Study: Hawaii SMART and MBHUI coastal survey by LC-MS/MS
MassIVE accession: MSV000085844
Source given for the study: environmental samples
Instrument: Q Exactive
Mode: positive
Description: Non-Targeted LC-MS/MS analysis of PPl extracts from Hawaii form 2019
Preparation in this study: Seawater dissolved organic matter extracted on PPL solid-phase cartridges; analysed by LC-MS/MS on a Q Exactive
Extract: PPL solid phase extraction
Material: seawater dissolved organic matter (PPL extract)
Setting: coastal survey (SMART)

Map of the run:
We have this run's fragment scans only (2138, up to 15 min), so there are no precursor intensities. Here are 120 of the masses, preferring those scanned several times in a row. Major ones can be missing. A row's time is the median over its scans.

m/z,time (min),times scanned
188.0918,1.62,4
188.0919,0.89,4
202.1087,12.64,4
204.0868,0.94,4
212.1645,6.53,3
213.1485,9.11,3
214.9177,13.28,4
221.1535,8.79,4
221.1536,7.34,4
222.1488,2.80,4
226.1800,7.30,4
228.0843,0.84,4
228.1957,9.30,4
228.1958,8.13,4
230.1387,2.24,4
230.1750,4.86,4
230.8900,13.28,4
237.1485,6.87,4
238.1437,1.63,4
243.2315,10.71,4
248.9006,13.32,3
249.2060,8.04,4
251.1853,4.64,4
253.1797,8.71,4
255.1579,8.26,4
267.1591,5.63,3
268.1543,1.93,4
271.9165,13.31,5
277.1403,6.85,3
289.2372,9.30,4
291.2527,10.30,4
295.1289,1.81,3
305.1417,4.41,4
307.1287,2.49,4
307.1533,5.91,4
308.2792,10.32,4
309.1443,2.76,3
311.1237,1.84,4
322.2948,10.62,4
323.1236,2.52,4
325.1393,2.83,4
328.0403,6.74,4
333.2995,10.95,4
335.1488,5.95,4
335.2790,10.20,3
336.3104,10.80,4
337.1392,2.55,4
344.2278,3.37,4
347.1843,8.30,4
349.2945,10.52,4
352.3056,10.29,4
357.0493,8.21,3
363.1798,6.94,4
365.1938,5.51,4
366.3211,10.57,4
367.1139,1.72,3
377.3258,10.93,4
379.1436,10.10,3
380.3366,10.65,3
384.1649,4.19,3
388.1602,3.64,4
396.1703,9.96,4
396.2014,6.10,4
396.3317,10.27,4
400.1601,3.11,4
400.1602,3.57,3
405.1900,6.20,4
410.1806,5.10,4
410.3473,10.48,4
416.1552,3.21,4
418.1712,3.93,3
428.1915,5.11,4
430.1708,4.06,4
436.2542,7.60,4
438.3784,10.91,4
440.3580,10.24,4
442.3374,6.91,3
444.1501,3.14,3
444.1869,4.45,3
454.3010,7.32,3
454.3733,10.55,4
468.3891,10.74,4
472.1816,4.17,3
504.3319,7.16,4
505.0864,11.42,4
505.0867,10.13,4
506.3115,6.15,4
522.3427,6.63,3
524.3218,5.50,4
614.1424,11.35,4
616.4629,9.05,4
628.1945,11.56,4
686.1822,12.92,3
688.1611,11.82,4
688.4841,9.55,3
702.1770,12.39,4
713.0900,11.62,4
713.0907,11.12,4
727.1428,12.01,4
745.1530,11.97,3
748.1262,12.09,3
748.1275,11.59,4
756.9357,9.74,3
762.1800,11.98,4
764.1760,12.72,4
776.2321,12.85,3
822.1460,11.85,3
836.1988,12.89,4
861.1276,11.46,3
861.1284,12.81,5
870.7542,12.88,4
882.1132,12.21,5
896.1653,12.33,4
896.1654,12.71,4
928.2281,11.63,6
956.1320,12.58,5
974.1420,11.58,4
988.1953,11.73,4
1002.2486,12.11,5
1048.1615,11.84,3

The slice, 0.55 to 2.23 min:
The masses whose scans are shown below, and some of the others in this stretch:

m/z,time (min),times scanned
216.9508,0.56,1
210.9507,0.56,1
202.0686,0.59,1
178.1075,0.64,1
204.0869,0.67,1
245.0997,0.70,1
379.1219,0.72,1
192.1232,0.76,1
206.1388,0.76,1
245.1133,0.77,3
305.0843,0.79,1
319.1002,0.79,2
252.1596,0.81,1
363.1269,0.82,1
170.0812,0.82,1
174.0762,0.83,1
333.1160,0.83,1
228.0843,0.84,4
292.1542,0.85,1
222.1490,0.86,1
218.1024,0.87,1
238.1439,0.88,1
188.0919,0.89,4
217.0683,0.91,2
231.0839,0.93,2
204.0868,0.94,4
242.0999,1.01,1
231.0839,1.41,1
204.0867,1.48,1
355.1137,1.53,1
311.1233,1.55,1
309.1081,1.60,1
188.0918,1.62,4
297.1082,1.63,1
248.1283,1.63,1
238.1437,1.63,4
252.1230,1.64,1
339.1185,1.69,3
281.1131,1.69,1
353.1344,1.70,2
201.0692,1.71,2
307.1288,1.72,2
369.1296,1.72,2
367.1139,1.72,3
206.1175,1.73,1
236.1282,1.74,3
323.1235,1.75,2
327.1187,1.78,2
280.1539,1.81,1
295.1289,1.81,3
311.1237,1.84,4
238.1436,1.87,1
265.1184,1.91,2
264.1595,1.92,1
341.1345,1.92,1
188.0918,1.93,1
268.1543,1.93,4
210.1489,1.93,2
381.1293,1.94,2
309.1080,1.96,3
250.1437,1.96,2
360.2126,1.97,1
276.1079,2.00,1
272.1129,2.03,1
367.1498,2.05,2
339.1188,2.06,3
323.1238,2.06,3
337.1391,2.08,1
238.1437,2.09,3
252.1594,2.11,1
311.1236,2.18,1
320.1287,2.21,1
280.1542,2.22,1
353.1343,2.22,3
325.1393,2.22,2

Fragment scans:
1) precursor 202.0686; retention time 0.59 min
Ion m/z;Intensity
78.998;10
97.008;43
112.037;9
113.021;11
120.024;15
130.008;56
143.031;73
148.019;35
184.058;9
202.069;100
[M+Na]+ of C6H13NO5; best candidate, uncertain: Glucosamine, NC1C(O)OC(CO)C(O)C1O.

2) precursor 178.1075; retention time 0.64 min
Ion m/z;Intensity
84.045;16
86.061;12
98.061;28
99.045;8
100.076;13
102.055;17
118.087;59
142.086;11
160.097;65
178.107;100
Ion C7H16NO4+, likely [M+H]+ of C7H15NO4; structure open. (p = 0.90).
Peak assignments: 178.107 C7H16NO4+ precursor | 160.097 C7H14NO3+ | 142.086 C7H12NO2+ | 118.087 C5H12NO2+ | 102.055 C4H8NO2+ | 100.076 C5H10NO+ | 99.045 C5H7O2+ | 98.061 C5H8NO+ | 86.061 C4H8NO+ | 84.045 C4H6NO+

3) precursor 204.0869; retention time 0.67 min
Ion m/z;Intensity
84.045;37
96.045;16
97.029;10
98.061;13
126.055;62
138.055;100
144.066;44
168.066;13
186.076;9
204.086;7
[M+H-H2O]+, C8H15NO6, CC(=O)NC1C(O)OC(CO)C(O)C1O, N-acetylglucosamine [level 2] Alternative with the same formula: N-Acetyl-D-Mannosamine (CC(=O)NC(C=O)C(O)C(O)C(O)CO).
Peak assignments: 204.086 C8H14NO5+ precursor | 186.076 C8H12NO4+ | 168.066 C8H10NO3+ | 144.066 C6H10NO3+ | 138.055 C7H8NO2+ | 126.055 C6H8NO2+ | 98.061 C5H8NO+ | 97.029 C5H5O2+ | 96.045 C5H6NO+ | 84.045 C4H6NO+

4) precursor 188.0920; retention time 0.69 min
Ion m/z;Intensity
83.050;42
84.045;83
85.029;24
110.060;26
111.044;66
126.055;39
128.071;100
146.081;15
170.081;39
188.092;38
The ion is C8H14NO4+. (p = 1.00). Class: Organooxygen compounds.
Peak assignments: 188.092 C8H14NO4+ precursor | 170.081 C8H12NO3+ | 146.081 C6H12NO3+ | 128.071 C6H10NO2+ | 126.055 C6H8NO2+ | 111.044 C6H7O2+ | 110.060 C6H8NO+ | 85.029 C4H5O2+ | 84.045 C4H6NO+ | 83.050 C5H7O+

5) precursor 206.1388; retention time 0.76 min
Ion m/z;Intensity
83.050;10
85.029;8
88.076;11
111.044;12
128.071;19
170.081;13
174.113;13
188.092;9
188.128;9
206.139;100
The ion is C9H20NO4+. (p = 1.00).
Peak assignments: 206.139 C9H20NO4+ precursor | 188.128 C9H18NO3+ | 174.113 C8H16NO3+ | 128.071 C6H10NO2+ | 111.044 C6H7O2+ | 88.076 C4H10NO+ | 85.029 C4H5O2+ | 83.050 C5H7O+

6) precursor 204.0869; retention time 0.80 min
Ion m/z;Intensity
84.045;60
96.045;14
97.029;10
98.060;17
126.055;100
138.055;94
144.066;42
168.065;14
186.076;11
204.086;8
The ion is C8H14NO5+. (p = 1.00). Class: Organooxygen compounds.
Peak assignments: 204.086 C8H14NO5+ precursor | 186.076 C8H12NO4+ | 168.065 C8H10NO3+ | 144.066 C6H10NO3+ | 138.055 C7H8NO2+ | 126.055 C6H8NO2+ | 98.060 C5H8NO+ | 97.029 C5H5O2+ | 96.045 C5H6NO+ | 84.045 C4H6NO+

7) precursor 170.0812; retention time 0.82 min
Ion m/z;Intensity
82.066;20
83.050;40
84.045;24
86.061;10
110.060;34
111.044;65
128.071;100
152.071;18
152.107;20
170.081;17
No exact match. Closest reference: 2-Acetamidophenol, CC(=O)Nc1ccccc1O ([M+H]+ 152.0706), shifted by +18.0106 (+H2O). Ion formula C8H12NO3+. The link is tentative.
Peak assignments: 170.081 C8H12NO3+ precursor | 152.071 C8H10NO2+ | 128.071 C6H10NO2+ | 111.044 C6H7O2+ | 110.060 C6H8NO+ | 83.050 C5H7O+ | 82.066 C5H8N+

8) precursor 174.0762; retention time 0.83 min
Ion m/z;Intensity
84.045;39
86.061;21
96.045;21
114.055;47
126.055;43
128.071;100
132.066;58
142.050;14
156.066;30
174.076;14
Ion C7H12NO4+, likely [M+H]+ of C7H11NO4; structure open. (p = 0.96).
Peak assignments: 174.076 C7H12NO4+ precursor | 156.066 C7H10NO3+ | 142.050 C6H8NO3+ | 132.066 C5H10NO3+ | 128.071 C6H10NO2+ | 126.055 C6H8NO2+ | 114.055 C5H8NO2+ | 96.045 C5H6NO+ | 86.061 C4H8NO+ | 84.045 C4H6NO+

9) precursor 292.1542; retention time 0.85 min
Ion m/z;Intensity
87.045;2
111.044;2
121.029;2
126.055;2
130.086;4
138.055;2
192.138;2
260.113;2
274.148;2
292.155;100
The ion is C16H22NO4+. (p = 0.91).
Peak assignments: 292.155 C16H22NO4+ precursor | 192.138 C12H18NO+ | 138.055 C7H8NO2+ | 130.086 C6H12NO2+ | 126.055 C6H8NO2+ | 121.029 C7H5O2+ | 111.044 C6H7O2+ | 87.045 C4H7O2+

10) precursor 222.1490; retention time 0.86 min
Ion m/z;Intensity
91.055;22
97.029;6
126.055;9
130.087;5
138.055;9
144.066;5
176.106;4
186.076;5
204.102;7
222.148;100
The ion is C13H20NO2+. (p = 1.00).
Peak assignments: 222.148 C13H20NO2+ precursor | 138.055 C7H8NO2+ | 130.087 C6H12NO2+ | 126.055 C6H8NO2+ | 97.029 C5H5O2+ | 91.055 C7H7+

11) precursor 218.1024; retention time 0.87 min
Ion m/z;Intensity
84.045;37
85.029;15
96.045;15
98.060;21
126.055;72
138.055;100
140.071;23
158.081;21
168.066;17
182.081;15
The ion is C9H16NO5+. (p = 1.00).
Peak assignments: 182.081 C9H12NO3+ | 168.066 C8H10NO3+ | 158.081 C7H12NO3+ | 140.071 C7H10NO2+ | 138.055 C7H8NO2+ | 126.055 C6H8NO2+ | 98.060 C5H8NO+ | 96.045 C5H6NO+ | 85.029 C4H5O2+ | 84.045 C4H6NO+

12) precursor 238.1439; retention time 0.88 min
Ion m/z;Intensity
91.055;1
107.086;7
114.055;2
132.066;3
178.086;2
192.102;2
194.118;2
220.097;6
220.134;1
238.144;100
Ion formula probably C13H20NO3+. (p = 0.88).
Peak assignments: 238.144 C13H20NO3+ precursor | 220.134 C13H18NO2+ | 194.118 C11H16NO2+ | 192.102 C11H14NO2+ | 178.086 C10H12NO2+ | 132.066 C5H10NO3+ | 114.055 C5H8NO2+ | 107.086 C8H11+ | 91.055 C7H7+

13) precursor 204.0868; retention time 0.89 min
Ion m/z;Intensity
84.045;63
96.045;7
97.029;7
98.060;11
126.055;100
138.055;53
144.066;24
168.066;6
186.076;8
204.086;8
The ion is C8H14NO5+. (p = 1.00).
Peak assignments: 204.086 C8H14NO5+ precursor | 186.076 C8H12NO4+ | 168.066 C8H10NO3+ | 144.066 C6H10NO3+ | 138.055 C7H8NO2+ | 126.055 C6H8NO2+ | 98.060 C5H8NO+ | 97.029 C5H5O2+ | 96.045 C5H6NO+ | 84.045 C4H6NO+

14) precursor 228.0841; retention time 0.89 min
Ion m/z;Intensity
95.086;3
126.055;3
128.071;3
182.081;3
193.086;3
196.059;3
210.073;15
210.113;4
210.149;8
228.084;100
Ion C8H15NNaO5+, likely [M+Na]+ of C8H15NO5; structure open. (p = 0.93).
Peak assignments: 228.084 C8H15NNaO5+ precursor | 210.073 C8H13NNaO4+ | 196.059 C7H11NNaO4+ | 128.071 C6H10NO2+ | 126.055 C6H8NO2+ | 95.086 C7H11+

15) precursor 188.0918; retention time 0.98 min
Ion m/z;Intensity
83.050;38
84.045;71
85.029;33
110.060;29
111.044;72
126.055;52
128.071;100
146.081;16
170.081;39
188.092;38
The ion is C8H14NO4+. (p = 1.00). Class: Organooxygen compounds.
Peak assignments: 188.092 C8H14NO4+ precursor | 170.081 C8H12NO3+ | 146.081 C6H12NO3+ | 128.071 C6H10NO2+ | 126.055 C6H8NO2+ | 111.044 C6H7O2+ | 110.060 C6H8NO+ | 85.029 C4H5O2+ | 84.045 C4H6NO+ | 83.050 C5H7O+

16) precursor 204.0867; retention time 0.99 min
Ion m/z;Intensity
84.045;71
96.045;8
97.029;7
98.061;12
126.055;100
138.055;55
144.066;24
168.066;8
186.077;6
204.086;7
C8H15NO6, seen as [M+H-H2O]+. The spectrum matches N-acetylglucosamine, CC(=O)NC1C(O)OC(CO)C(O)C1O (MSI level 2). The spectrum does not separate it from N-Acetyl-D-Mannosamine (CC(=O)NC(C=O)C(O)C(O)C(O)CO). Belongs to Organic oxygen compounds / Organooxygen compounds.
Peak assignments: 204.086 C8H14NO5+ precursor | 186.077 C8H12NO4+ | 168.066 C8H10NO3+ | 144.066 C6H10NO3+ | 138.055 C7H8NO2+ | 126.055 C6H8NO2+ | 98.061 C5H8NO+ | 97.029 C5H5O2+ | 96.045 C5H6NO+ | 84.045 C4H6NO+

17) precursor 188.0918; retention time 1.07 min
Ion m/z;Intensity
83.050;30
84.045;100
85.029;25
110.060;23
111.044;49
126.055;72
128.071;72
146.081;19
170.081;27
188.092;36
The ion is C8H14NO4+. (p = 1.00). Class: Organooxygen compounds.
Peak assignments: 188.092 C8H14NO4+ precursor | 170.081 C8H12NO3+ | 146.081 C6H12NO3+ | 128.071 C6H10NO2+ | 126.055 C6H8NO2+ | 111.044 C6H7O2+ | 110.060 C6H8NO+ | 85.029 C4H5O2+ | 84.045 C4H6NO+ | 83.050 C5H7O+

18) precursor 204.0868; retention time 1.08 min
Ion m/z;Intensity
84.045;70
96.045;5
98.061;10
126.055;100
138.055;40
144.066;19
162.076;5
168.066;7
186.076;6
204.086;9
Level 2: N-acetylglucosamine | C8H15NO6 | [M+H-H2O]+ | CC(=O)NC1C(O)OC(CO)C(O)C1O.
Peak assignments: 204.086 C8H14NO5+ precursor | 186.076 C8H12NO4+ | 168.066 C8H10NO3+ | 144.066 C6H10NO3+ | 138.055 C7H8NO2+ | 126.055 C6H8NO2+ | 98.061 C5H8NO+ | 96.045 C5H6NO+ | 84.045 C4H6NO+

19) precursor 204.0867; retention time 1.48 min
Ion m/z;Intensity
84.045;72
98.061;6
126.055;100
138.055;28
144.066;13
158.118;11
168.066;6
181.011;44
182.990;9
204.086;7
Likely N-acetylglucosamine, CC(=O)NC1C(O)OC(CO)C(O)C1O or a close isomer (C8H15NO6, [M+H-H2O]+). (p = 0.73). Class: Organooxygen compounds.
Chance of each structure: N-acetylglucosamine, CC(=O)NC1C(O)OC(CO)C(O)C1O as [M+H-H2O]+, p=37% | N-Acetyl-D-Mannosamine, CC(=O)NC(C=O)C(O)C(O)C(O)CO as [M+H-H2O]+, p=8% | CC1=NC2C(O1)OC(CO)C(O)C2O as [M+H]+, p=5% | CC(=O)NC1C(O)C(O)OC(CO)C1O as [M+H-H2O]+, p=3% | not listed, p=47%
Peak assignments: 204.086 C8H14NO5+ precursor | 168.066 C8H10NO3+ | 144.066 C6H10NO3+ | 138.055 C7H8NO2+ | 126.055 C6H8NO2+ | 98.061 C5H8NO+ | 84.045 C4H6NO+

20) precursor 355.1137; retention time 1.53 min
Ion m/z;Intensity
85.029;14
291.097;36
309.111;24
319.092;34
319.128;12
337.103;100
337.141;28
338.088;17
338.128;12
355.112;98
Neutral losses: NH3 to 338.088, H2O to 337.103. Fragments with one fitting formula: 85.029 C4H5O2+.

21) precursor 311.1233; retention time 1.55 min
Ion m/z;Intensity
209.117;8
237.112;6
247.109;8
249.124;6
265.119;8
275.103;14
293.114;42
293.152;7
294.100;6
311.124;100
Ion C14H19N2O6+, likely [M+H]+ of C14H18N2O6; structure open. (p = 0.85).
Peak assignments: 311.124 C14H19N2O6+ precursor | 293.114 C14H17N2O5+ | 275.103 C14H15N2O4+ | 265.119 C13H17N2O4+ | 249.124 C13H17N2O3+ | 247.109 C13H15N2O3+ | 237.112 C13H17O4+ | 209.117 C12H17O3+

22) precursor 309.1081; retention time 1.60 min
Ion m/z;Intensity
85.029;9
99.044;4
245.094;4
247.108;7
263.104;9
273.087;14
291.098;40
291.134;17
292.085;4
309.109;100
Ion C14H17N2O6+, likely [M+H]+ of C14H16N2O6; structure open. (p = 0.80).
Peak assignments: 309.109 C14H17N2O6+ precursor | 291.098 C14H15N2O5+ | 273.087 C14H13N2O4+ | 263.104 C13H15N2O4+ | 247.108 C13H15N2O3+ | 245.094 C13H13N2O3+ | 99.044 C5H7O2+ | 85.029 C4H5O2+

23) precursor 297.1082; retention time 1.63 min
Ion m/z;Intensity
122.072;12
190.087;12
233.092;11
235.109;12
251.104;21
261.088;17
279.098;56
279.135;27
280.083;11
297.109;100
The ion is C13H17N2O6+. (p = 1.00).
Peak assignments: 297.109 C13H17N2O6+ precursor | 280.083 C13H14NO6+ | 279.098 C13H15N2O5+ | 261.088 C13H13N2O4+ | 251.104 C12H15N2O4+ | 235.109 C12H15N2O3+ | 190.087 C11H12NO2+

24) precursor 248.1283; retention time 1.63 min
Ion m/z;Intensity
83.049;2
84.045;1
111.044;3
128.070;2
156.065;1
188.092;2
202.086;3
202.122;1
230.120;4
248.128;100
The ion is C14H18NO3+. (p = 0.96).
Peak assignments: 248.128 C14H18NO3+ precursor | 202.086 C12H12NO2+ | 156.065 C7H10NO3+ | 128.070 C6H10NO2+ | 111.044 C6H7O2+ | 84.045 C4H6NO+ | 83.049 C5H7O+

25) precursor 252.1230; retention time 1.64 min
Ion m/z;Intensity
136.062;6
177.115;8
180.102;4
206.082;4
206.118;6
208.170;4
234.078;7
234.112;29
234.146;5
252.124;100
The ion is C13H18NO4+. (p = 1.00).
Peak assignments: 252.124 C13H18NO4+ precursor | 234.112 C13H16NO3+ | 206.118 C12H16NO2+ | 206.082 C11H12NO3+ | 180.102 C10H14NO2+ | 177.115 C11H15NO+• | 136.062 C4H10NO4+

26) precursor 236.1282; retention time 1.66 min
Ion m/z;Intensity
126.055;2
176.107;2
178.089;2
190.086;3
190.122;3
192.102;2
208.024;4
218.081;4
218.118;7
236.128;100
The ion is C13H18NO3+. (p = 1.00).
Peak assignments: 236.128 C13H18NO3+ precursor | 218.118 C13H16NO2+ | 192.102 C11H14NO2+ | 190.122 C12H16NO+ | 176.107 C11H14NO+ | 126.055 C6H8NO2+

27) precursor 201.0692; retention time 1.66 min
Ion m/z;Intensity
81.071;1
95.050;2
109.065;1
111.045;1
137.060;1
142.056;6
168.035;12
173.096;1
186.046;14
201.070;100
Ion formula probably C8H13N2O2S+. (p = 0.75).
Peak assignments: 201.070 C8H13N2O2S+ precursor | 186.046 C7H10N2O2S+• | 168.035 C7H8N2OS+• | 137.060 C8H9O2+ | 111.045 C6H7O2+ | 109.065 C7H9O+ | 95.050 C6H7O+ | 81.071 C6H9+

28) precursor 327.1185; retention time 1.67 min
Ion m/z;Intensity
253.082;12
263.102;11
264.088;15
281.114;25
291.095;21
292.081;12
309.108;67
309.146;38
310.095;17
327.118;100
The ion is C14H19N2O7+. (p = 0.99). Class: Carboxylic acids and derivatives.
Peak assignments: 327.118 C14H19N2O7+ precursor | 309.108 C14H17N2O6+ | 281.114 C13H17N2O5+ | 264.088 C13H14NO5+ | 253.082 C11H13N2O5+

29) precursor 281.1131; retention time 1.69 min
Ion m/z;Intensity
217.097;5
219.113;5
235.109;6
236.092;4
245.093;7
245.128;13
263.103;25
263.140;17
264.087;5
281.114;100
The ion is C13H17N2O5+. (p = 0.99).
Peak assignments: 281.114 C13H17N2O5+ precursor | 264.087 C13H14NO5+ | 263.103 C13H15N2O4+ | 245.093 C13H13N2O3+ | 236.092 C12H14NO4+ | 235.109 C12H15N2O3+ | 219.113 C12H15N2O2+ | 217.097 C12H13N2O2+

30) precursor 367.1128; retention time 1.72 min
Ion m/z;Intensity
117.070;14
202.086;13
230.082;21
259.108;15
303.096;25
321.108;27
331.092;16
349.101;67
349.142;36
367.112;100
Neutral losses: 2 H2O to 331.092, CH2O2 to 321.108. Fragments with one fitting formula: 117.070 C9H9+.

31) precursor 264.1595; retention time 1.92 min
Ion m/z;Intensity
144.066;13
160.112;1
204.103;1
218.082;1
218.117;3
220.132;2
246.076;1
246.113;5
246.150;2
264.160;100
The ion is C15H22NO3+. (p = 0.91).
Peak assignments: 264.160 C15H22NO3+ precursor | 246.150 C15H20NO2+ | 204.103 C12H14NO2+ | 160.112 C11H14N+ | 144.066 C6H10NO3+

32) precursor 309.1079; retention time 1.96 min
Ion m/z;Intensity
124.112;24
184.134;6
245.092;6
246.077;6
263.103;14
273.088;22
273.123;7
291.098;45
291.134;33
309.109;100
The ion is C14H17N2O6+. (p = 0.99).
Chance of each structure for C14H16N2O6 [M+H]+: Indicaxanthin, O=C([O-])C1=CC(=CC=[N+]2CCCC2C(=O)O)CC(C(=O)O)N1, p=12% | not listed, p=88%
Peak assignments: 309.109 C14H17N2O6+ precursor | 291.098 C14H15N2O5+ | 273.088 C14H13N2O4+ | 263.103 C13H15N2O4+ | 246.077 C13H12NO4+ | 245.092 C13H13N2O3+ | 124.112 C8H14N+

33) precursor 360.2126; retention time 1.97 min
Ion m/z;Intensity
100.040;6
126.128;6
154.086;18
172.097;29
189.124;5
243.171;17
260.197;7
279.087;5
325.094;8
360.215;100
The ion is C16H30N3O6+. (p = 0.98). Class: Carboxylic acids and derivatives.
Peak assignments: 360.215 C16H30N3O6+ precursor | 260.197 C12H26N3O3+ | 243.171 C12H23N2O3+ | 189.124 C8H17N2O3+ | 172.097 C8H14NO3+ | 154.086 C8H12NO2+ | 126.128 C8H16N+ | 100.040 C4H6NO2+

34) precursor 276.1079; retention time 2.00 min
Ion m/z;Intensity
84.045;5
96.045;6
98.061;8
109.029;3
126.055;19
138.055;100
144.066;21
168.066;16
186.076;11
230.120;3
The ion is C11H18NO7+. (p = 1.00). Class: Organooxygen compounds.
Peak assignments: 186.076 C8H12NO4+ | 168.066 C8H10NO3+ | 144.066 C6H10NO3+ | 138.055 C7H8NO2+ | 126.055 C6H8NO2+ | 98.061 C5H8NO+ | 96.045 C5H6NO+ | 84.045 C4H6NO+

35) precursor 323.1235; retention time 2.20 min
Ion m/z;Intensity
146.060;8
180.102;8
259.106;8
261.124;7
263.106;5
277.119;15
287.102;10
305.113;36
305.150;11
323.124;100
The ion is C15H19N2O6+. (p = 0.99).
Peak assignments: 323.124 C15H19N2O6+ precursor | 305.113 C15H17N2O5+ | 287.102 C15H15N2O4+ | 277.119 C14H17N2O4+ | 261.124 C14H17N2O3+ | 259.106 C11H17NO6+• | 180.102 C10H14NO2+ | 146.060 C9H8NO+

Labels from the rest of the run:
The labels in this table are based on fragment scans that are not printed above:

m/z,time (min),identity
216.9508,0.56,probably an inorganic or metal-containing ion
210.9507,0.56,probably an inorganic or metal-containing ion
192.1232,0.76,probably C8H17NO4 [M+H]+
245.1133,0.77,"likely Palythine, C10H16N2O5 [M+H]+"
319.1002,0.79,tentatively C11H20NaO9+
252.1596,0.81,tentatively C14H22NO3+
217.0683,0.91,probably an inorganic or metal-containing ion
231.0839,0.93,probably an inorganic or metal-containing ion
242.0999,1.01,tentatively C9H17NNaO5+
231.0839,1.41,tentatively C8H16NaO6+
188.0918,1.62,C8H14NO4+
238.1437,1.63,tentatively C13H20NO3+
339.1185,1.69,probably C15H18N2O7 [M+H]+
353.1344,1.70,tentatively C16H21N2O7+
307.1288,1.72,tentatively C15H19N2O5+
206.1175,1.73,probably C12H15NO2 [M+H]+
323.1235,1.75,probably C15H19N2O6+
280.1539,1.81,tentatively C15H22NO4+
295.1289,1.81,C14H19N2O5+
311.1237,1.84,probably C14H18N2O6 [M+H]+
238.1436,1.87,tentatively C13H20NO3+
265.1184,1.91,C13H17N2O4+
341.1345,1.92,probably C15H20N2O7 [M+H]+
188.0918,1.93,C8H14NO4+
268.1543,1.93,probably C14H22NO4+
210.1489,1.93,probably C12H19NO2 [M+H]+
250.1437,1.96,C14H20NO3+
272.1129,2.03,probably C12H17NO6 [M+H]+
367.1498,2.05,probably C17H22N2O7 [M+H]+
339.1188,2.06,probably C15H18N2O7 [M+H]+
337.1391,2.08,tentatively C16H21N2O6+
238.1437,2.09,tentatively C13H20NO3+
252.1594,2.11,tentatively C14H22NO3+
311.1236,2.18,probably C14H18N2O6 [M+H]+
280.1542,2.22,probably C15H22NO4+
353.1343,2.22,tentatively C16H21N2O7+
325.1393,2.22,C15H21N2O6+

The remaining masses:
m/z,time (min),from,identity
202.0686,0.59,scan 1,"tentatively Glucosamine, C6H13NO5 [M+Na]+"
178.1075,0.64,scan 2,probably C7H15NO4 [M+H]+
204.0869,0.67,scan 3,"putatively N-acetylglucosamine or an isomer, C8H15NO6 [M+H-H2O]+"
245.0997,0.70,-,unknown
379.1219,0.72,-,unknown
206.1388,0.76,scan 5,C9H20NO4+
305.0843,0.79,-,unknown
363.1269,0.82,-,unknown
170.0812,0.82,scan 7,C8H12NO3+
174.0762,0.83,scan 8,probably C7H11NO4 [M+H]+
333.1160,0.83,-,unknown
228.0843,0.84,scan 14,probably C8H15NO5 [M+Na]+
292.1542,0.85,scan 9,C16H22NO4+
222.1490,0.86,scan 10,C13H20NO2+
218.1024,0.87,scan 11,C9H16NO5+
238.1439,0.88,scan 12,tentatively C13H20NO3+
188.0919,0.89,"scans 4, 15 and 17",C8H14NO4+
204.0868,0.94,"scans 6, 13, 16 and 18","putatively N-acetylglucosamine or an isomer, C8H15NO6 [M+H-H2O]+"
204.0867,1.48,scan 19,"likely N-acetylglucosamine or an isomer, C8H15NO6 [M+H-H2O]+"
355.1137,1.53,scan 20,unknown
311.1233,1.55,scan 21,probably C14H18N2O6 [M+H]+
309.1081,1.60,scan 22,probably C14H16N2O6 [M+H]+
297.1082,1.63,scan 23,C13H17N2O6+
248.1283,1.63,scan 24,C14H18NO3+
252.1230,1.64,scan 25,C13H18NO4+
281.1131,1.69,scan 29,C13H17N2O5+
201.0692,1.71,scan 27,tentatively C8H13N2O2S+
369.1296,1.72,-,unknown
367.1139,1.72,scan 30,unknown
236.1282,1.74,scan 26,C13H18NO3+
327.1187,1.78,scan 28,C14H19N2O7+
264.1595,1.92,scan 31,C15H22NO3+
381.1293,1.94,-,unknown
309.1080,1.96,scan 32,C14H17N2O6+
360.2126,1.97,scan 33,C16H30N3O6+
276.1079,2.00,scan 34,C11H18NO7+
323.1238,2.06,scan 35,C15H19N2O6+
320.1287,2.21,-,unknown